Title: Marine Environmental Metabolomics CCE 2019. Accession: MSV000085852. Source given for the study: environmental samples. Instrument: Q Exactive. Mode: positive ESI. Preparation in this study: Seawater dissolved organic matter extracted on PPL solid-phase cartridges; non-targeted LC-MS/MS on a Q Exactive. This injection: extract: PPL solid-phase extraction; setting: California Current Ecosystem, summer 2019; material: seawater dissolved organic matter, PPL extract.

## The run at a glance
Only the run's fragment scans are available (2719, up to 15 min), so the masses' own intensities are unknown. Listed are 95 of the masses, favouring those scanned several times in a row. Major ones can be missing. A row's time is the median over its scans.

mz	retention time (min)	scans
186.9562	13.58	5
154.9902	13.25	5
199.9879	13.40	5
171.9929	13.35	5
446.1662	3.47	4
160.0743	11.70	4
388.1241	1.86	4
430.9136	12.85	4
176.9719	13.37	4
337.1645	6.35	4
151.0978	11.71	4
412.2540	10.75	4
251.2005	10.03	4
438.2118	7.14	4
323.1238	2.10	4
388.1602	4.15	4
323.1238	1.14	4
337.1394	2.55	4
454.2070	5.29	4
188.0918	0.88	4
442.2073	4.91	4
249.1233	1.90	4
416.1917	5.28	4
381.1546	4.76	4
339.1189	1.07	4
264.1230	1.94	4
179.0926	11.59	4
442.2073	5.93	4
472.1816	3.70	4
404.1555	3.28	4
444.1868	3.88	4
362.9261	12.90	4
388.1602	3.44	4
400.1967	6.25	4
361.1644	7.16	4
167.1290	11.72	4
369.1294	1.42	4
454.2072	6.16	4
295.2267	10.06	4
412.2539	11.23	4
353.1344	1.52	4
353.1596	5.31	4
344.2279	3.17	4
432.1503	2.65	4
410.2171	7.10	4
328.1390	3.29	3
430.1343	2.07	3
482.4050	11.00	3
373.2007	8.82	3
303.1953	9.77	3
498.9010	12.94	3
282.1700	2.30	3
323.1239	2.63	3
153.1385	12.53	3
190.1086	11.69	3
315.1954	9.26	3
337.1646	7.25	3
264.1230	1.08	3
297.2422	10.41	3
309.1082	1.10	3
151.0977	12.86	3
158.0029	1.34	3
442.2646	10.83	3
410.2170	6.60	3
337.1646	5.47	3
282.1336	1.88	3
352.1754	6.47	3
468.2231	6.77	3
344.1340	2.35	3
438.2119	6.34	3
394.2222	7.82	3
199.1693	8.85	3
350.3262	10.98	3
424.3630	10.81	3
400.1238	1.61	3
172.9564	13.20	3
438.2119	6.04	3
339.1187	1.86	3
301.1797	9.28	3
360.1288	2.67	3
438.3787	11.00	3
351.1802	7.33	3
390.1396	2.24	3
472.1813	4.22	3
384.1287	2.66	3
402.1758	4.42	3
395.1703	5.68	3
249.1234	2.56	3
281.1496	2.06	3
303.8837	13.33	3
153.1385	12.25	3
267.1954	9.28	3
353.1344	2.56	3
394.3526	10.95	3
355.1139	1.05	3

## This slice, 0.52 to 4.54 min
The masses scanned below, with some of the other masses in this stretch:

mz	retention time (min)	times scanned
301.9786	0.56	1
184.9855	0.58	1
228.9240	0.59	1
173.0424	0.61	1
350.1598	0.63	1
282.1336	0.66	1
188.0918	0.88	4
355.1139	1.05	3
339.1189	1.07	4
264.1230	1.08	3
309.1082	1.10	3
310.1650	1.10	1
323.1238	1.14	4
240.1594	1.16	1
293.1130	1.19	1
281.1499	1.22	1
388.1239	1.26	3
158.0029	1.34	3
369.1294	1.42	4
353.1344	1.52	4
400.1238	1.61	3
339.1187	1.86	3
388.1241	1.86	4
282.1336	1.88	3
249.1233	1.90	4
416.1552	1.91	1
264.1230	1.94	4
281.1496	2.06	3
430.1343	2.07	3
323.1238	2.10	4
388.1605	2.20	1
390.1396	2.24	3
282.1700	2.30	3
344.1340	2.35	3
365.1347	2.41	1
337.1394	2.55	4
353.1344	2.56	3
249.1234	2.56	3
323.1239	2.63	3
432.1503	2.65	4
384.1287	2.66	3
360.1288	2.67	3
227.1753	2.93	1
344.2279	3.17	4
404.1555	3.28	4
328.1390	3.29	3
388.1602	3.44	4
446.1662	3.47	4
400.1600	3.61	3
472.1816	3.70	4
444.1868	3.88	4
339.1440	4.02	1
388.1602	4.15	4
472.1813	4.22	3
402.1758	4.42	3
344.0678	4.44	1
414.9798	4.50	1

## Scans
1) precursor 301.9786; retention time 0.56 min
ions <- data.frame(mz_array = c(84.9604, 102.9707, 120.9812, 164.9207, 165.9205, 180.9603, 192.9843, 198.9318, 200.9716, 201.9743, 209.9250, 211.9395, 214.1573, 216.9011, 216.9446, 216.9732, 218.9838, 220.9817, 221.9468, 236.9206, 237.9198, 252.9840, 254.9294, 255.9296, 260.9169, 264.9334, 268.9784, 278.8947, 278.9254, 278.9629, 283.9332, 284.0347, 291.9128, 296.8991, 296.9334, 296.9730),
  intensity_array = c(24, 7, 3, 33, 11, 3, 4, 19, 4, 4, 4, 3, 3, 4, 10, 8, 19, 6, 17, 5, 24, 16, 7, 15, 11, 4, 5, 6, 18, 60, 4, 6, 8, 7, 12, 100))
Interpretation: Likely inorganic or metal-containing ion. A better scan would help confirm this. Estimated probability 0.78.

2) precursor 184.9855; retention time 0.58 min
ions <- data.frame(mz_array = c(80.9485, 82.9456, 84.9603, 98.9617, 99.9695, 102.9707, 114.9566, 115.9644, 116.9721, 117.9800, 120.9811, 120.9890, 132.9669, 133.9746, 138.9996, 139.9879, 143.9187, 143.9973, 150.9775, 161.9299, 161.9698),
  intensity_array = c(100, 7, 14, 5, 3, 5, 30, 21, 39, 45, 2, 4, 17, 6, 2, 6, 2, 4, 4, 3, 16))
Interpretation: Likely inorganic or metal-containing ion. Estimated probability 0.65.

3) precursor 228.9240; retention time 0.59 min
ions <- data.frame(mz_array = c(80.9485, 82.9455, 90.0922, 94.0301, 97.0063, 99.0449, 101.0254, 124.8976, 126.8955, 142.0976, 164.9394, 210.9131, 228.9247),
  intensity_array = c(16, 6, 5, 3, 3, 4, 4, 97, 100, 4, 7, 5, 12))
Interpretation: Likely inorganic or metal-containing ion. Estimated probability 0.80.

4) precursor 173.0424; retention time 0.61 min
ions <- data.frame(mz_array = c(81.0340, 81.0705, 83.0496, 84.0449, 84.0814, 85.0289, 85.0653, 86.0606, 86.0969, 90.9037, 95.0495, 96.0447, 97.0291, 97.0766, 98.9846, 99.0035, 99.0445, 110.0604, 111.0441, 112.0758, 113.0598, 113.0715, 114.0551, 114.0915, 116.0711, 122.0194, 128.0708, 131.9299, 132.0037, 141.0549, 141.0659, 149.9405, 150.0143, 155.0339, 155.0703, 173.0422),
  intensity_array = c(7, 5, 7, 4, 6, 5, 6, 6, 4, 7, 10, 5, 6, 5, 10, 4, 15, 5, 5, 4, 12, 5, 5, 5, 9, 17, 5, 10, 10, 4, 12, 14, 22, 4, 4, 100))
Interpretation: Low-mass fragments fit 96.0447 C5H6NO+.

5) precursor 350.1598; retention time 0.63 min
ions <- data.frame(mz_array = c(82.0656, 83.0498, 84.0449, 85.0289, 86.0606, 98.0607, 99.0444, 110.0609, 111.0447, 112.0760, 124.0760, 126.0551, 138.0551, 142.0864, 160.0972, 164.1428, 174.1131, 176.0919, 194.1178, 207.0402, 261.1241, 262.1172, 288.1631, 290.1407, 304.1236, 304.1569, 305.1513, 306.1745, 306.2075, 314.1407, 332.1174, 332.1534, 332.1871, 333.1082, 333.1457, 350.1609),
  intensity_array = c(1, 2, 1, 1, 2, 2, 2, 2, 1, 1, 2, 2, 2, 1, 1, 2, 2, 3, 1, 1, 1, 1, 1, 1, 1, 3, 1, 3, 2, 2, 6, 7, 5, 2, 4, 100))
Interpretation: C18H24NO6+; most likely C18H23NO6 as [M+H]+. No structure assigned.

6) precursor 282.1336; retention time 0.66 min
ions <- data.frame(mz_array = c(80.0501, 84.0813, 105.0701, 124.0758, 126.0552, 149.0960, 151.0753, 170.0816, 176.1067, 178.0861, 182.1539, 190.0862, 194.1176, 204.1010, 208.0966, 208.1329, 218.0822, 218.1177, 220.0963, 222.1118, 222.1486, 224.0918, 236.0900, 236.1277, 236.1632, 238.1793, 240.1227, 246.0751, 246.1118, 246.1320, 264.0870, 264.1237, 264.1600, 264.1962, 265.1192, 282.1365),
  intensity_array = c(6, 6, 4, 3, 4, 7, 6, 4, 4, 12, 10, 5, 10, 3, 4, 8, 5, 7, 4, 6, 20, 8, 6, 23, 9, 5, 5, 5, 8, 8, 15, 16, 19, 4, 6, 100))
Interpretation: C14H20NO5+; most likely C14H19NO5 as [M+H]+. No structure assigned.

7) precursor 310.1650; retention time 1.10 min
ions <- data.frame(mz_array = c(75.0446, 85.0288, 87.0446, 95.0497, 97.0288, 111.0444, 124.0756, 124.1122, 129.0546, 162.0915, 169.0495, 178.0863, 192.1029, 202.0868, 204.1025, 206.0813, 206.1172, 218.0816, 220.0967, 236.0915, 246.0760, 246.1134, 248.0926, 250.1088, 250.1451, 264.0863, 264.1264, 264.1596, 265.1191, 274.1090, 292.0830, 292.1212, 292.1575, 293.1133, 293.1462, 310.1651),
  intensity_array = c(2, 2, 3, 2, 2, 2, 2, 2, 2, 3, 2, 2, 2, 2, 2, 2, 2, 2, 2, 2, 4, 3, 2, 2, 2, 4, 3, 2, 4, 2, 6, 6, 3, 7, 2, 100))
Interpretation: Ion formula probably C16H24NO5+.

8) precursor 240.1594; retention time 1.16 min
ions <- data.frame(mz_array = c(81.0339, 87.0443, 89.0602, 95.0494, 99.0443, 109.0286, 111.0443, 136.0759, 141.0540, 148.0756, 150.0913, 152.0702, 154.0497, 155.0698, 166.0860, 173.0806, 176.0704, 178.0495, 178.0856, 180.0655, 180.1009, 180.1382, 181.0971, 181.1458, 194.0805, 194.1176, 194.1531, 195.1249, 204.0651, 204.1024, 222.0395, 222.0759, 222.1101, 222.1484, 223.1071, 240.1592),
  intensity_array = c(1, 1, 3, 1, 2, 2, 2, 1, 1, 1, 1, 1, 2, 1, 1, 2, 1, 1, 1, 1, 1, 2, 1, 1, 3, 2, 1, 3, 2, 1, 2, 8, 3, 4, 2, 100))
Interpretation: Ion formula C13H22NO3+; adduct and structure open. Another ion of the same compound would help confirm this.

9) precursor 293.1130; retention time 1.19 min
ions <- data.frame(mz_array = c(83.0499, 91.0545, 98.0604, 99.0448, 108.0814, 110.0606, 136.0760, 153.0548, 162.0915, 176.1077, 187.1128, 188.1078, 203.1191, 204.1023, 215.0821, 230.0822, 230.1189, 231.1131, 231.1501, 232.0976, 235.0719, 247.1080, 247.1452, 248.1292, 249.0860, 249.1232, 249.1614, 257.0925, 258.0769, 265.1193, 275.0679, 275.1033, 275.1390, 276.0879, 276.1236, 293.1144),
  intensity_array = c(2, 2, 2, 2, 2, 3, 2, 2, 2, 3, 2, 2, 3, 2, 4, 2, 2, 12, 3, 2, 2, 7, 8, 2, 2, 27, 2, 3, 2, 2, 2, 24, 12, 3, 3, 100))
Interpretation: C14H17N2O5+; most likely C14H16N2O5 as [M+H]+. No structure assigned. Estimated probability 0.70.
Peak assignments:
- 293.1144 = precursor
- 276.0879 = C14H14NO5+ loss of NH3
- 275.1033 = C14H15N2O4+ loss of H2O
- 265.1193 = C13H17N2O4+ loss of CO
- 258.0769 = C14H12NO4+ loss of H2O + NH3
- 257.0925 = C14H13N2O3+ loss of 2 H2O
- 247.1080 = C13H15N2O3+ loss of CH2O2
- 235.0719 = C11H11N2O4+ loss of C3H6O
- 232.0976 = C13H14NO3+ loss of CH3NO2
- 231.1131 = C13H15N2O2+ loss of CH2O3
- 230.0822 = C13H12NO3+ loss of CH5NO2
- 215.0821 = C12H11N2O2+ loss of C2H6O3
- 204.1023 = C12H14NO2+ loss of C2H3NO3
- 203.1191 = C12H15N2O+ loss of C2H2O4
- 188.1078 = C12H14NO+ loss of C2H3NO4
- 187.1128 = C13H15O+ loss of CH2N2O4
- 176.1077 = C11H14NO+ loss of C3H3NO4
- 162.0915 = C10H12NO+ loss of C4H5NO4
- 153.0548 = C8H9O3+ loss of C6H8N2O2
- 136.0760 = C8H10NO+ loss of C6H7NO4
- 110.0606 = C6H8NO+ loss of C8H9NO4
- 108.0814 = C7H10N+ loss of C7H7NO5
- 99.0448 = C5H7O2+ loss of C9H10N2O3
- 98.0604 = C5H8NO+ loss of C9H9NO4
- 91.0545 = C7H7+
- 83.0499 = C5H7O+

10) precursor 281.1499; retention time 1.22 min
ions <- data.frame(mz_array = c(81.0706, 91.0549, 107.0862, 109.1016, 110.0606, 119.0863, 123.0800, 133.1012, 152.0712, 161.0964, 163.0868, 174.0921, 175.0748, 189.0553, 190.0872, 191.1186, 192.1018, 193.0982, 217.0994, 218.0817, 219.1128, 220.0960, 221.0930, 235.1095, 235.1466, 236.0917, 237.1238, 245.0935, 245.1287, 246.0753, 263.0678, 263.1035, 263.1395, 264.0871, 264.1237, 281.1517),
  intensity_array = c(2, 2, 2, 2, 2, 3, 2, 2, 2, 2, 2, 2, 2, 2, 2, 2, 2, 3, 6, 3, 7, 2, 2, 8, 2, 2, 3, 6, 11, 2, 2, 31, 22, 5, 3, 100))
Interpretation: Ion formula C14H21N2O4+; adduct and structure open. Estimated probability 0.95.
Peak assignments:
- 281.1517 = precursor
- 264.1237 = C14H18NO4+ loss of NH3
- 263.1395 = C14H19N2O3+ loss of H2O
- 245.1287 = C14H17N2O2+ loss of 2 H2O
- 237.1238 = C12H17N2O3+ loss of C2H4O
- 236.0917 = C12H14NO4+ loss of C2H7N
- 235.1095 = C12H15N2O3+ loss of C2H6O
- 221.0930 = C11H13N2O3+ loss of C3H8O
- 219.1128 = C12H15N2O2+ loss of C2H6O2
- 218.0817 = C12H12NO3+
- 193.0982 = C10H13N2O2+ loss of C4H8O2
- 192.1018 = C11H14NO2+ loss of C3H7NO2
- 191.1186 = C11H15N2O+ loss of C3H6O3
- 190.0872 = C11H12NO2+ loss of C3H9NO2
- 189.0553 = C11H9O3+
- 174.0921 = C11H12NO+ loss of C3H9NO3
- 163.0868 = C9H11N2O+ loss of C5H10O3
- 161.0964 = C11H13O+ loss of C3H8N2O3
- 152.0712 = C8H10NO2+ loss of C6H11NO2
- 123.0800 = C8H11O+ loss of C6H10N2O3
- 119.0863 = C9H11+ loss of C5H10N2O4
- 110.0606 = C6H8NO+ loss of C8H13NO3
- 109.1016 = C8H13+ loss of C6H8N2O4
- 107.0862 = C8H11+ loss of C6H10N2O4
- 91.0549 = C7H7+ loss of C7H14N2O4
- 81.0706 = C6H9+

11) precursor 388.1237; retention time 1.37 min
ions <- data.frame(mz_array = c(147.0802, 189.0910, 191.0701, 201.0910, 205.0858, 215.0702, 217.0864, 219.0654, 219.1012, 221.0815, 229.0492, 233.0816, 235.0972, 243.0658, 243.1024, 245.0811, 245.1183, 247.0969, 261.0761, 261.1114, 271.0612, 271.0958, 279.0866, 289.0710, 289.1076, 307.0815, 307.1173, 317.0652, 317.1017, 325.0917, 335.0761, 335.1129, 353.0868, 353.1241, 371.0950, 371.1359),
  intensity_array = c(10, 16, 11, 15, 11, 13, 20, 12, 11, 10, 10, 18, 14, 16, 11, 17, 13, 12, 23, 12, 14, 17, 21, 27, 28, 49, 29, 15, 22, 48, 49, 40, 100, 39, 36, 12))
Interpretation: C16H22NO10+; most likely C16H18O10 as [M+NH4]+. No structure assigned.

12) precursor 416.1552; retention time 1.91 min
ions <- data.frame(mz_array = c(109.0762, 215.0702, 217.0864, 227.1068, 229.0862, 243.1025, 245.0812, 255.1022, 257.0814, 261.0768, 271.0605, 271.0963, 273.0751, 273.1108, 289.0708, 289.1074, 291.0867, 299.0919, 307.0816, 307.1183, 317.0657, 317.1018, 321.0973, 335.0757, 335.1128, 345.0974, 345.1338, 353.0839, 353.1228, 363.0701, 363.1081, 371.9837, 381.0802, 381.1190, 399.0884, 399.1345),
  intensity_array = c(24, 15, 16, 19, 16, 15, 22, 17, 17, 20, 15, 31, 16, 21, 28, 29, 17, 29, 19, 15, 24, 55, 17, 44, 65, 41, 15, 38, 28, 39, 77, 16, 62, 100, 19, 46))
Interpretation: C18H26NO10+; most likely C18H22O10 as [M+NH4]+. No structure assigned.

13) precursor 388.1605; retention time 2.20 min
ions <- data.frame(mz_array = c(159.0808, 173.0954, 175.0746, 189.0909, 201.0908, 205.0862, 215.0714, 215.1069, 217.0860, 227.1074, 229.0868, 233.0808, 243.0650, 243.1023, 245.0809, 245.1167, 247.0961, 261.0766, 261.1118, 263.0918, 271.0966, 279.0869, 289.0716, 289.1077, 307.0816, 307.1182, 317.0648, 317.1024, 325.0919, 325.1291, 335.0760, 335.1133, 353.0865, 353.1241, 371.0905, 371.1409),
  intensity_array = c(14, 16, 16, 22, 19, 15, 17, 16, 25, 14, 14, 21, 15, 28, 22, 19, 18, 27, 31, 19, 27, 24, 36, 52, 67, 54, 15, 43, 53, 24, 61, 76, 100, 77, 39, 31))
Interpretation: C17H26NO9+; most likely C17H22O9 as [M+NH4]+. No structure assigned. Estimated probability 0.98.
Peak assignments:
- 353.1241 = C17H21O8+ loss of H2O + NH3
- 335.1133 = C17H19O7+ loss of 2 H2O + NH3
- 325.1291 = C16H21O7+ loss of CH5NO2
- 317.1024 = C17H17O6+
- 307.1182 = C16H19O6+
- 307.0816 = C15H15O7+
- 289.1077 = C16H17O5+
- 289.0716 = C15H13O6+
- 279.0869 = C14H15O6+
- 271.0966 = C16H15O4+
- 263.0918 = C14H15O5+
- 261.0766 = C14H13O5+
- 245.0809 = C14H13O4+
- 243.1023 = C15H15O3+
- 229.0868 = C14H13O3+
- 227.1074 = C15H15O2+
- 215.1069 = C14H15O2+
- 205.0862 = C12H13O3+ loss of C5H13NO6
- 201.0908 = C13H13O2+
- 189.0909 = C12H13O2+ loss of C5H13NO7
- 159.0808 = C11H11O+

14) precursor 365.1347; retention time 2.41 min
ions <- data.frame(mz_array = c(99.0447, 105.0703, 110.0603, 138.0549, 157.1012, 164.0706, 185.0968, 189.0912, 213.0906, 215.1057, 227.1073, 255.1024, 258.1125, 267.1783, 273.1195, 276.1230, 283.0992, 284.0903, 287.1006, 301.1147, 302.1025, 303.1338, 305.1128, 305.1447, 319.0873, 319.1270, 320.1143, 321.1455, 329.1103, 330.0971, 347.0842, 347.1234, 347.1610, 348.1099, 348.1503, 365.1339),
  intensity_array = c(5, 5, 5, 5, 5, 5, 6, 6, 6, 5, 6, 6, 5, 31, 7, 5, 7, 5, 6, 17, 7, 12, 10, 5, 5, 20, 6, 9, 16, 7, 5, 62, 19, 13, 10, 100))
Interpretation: Ion formula probably C17H21N2O7+.

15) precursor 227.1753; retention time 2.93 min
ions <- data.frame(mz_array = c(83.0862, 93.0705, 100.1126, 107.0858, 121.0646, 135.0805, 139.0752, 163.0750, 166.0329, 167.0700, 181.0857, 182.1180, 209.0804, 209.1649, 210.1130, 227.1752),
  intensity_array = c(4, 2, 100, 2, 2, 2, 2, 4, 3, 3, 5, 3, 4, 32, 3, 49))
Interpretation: [M+H]+ of C12H22N2O2; best candidate, uncertain: 1,8-diazacyclotetradecane-2,7-dione, O=C1CCCCC(=O)NCCCCCCN1. Estimated probability 0.61.
Possible structures for C12H22N2O2 [M+H]+ (probability):
- 1,8-diazacyclotetradecane-2,7-dione, O=C1CCCCC(=O)NCCCCCCN1 (61%)
- not listed (39%)
Peak assignments:
- 227.1752 = precursor
- 209.1649 = C12H21N2O+ loss of H2O
- 100.1126 = C6H14N+ loss of C6H9NO2

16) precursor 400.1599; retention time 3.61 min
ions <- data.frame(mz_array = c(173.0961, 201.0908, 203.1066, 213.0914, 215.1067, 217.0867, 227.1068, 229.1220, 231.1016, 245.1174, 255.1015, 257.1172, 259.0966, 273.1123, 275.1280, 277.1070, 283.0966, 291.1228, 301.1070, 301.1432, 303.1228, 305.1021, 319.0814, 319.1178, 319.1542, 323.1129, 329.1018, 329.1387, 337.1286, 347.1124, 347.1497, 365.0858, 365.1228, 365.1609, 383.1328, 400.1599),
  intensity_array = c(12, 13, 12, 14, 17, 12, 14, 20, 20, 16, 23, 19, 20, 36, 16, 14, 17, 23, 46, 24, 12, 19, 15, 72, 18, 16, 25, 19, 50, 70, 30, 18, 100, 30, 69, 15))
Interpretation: C18H26NO9+; most likely C18H22O9 as [M+NH4]+. No structure assigned.

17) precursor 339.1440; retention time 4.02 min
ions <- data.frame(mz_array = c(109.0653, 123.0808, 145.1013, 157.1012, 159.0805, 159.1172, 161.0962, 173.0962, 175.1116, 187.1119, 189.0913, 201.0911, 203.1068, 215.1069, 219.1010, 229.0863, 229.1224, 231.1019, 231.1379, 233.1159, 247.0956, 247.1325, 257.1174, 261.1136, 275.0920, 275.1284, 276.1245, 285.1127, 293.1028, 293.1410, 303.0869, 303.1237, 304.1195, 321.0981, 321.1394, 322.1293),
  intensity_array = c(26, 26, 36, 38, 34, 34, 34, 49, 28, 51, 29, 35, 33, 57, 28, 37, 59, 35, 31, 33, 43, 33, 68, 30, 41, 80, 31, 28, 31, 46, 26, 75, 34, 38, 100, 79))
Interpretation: Losses from the precursor: 2 H2O to 303.1237, C2H6O to 293.1028, CH2O2 + H2O to 275.1284, C6H12O6 to 159.0805. Low-mass fragments fit 161.0962 C11H13O+, 123.0808 C8H11O+, 109.0653 C7H9O+.

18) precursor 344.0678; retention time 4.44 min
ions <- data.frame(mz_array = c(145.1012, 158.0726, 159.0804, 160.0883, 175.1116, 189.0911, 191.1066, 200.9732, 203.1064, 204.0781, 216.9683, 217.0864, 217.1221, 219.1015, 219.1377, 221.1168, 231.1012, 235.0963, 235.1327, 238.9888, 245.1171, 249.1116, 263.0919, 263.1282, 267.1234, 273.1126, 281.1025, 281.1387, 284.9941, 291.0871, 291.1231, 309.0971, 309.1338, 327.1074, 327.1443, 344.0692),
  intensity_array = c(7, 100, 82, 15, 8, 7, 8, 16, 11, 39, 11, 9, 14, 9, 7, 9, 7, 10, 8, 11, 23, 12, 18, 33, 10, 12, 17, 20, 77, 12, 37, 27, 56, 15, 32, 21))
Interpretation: Likely calcium adduct ion: CaC9H22NO8S+. Estimated probability 0.66.

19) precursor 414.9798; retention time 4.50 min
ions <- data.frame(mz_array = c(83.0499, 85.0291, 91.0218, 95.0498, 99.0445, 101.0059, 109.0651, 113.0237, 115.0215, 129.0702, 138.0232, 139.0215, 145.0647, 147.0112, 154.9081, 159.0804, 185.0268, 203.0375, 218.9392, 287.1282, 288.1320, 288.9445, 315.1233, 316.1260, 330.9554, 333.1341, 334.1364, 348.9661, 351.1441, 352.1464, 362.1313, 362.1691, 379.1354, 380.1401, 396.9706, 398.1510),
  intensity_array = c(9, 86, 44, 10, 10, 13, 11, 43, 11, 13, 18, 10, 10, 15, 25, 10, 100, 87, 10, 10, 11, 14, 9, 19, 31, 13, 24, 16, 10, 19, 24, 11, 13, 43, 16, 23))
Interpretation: Losses from the precursor: H2O to 396.9706. Low-mass fragments fit 129.0702 C10H9+, 113.0237 C5H5O3+, 109.0651 C7H9O+, 99.0445 C5H7O2+, 95.0498 C6H7O+, 85.0291 C4H5O2+, 83.0499 C5H7O+.

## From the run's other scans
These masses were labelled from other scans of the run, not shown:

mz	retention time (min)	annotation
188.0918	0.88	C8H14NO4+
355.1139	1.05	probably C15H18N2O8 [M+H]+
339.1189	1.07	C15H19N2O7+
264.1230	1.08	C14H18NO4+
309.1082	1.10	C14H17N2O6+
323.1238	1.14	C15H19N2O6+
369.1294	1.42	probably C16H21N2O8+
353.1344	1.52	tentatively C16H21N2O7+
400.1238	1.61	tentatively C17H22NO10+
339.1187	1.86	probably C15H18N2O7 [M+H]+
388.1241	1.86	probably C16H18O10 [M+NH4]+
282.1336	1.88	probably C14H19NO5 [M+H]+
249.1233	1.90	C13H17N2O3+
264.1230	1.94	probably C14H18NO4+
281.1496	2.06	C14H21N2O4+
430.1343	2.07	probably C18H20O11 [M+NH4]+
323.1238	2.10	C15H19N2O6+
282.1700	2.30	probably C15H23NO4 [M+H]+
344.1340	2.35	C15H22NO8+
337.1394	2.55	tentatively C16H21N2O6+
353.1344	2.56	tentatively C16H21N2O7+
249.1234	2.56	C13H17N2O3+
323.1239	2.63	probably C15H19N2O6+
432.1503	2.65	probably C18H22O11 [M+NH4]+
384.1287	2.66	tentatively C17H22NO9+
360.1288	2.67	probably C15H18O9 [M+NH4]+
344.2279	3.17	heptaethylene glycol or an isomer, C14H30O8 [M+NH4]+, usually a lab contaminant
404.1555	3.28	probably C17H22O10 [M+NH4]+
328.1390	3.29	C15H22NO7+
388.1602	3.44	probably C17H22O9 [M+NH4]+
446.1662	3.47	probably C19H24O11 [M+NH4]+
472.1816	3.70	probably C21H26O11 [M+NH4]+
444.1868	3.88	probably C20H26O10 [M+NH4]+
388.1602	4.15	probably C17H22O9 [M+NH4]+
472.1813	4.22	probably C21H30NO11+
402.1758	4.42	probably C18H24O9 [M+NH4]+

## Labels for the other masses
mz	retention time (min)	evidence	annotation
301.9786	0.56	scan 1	probably an inorganic or metal-containing ion
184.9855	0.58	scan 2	probably an inorganic or metal-containing ion
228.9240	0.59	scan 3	probably an inorganic or metal-containing ion
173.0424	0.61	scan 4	unknown
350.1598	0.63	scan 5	probably C18H23NO6 [M+H]+
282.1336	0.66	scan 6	probably C14H19NO5 [M+H]+
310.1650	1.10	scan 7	tentatively C16H24NO5+
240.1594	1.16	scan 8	probably C13H22NO3+
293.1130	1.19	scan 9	probably C14H16N2O5 [M+H]+
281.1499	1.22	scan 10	C14H21N2O4+
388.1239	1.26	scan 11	probably C16H18O10 [M+NH4]+
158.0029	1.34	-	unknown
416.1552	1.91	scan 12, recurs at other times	probably C18H22O10 [M+NH4]+ (perhaps background, or a peak's tail)
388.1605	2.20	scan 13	probably C17H22O9 [M+NH4]+
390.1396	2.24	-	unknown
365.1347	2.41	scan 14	tentatively C17H21N2O7+
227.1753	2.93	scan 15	tentatively 1,8-diazacyclotetradecane-2,7-dione, C12H22N2O2 [M+H]+, usually a lab contaminant
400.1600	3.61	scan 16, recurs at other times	probably C18H22O9 [M+NH4]+ (perhaps background, or a peak's tail)
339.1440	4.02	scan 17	unknown
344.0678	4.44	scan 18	probably a calcium adduct ion
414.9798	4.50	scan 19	unknown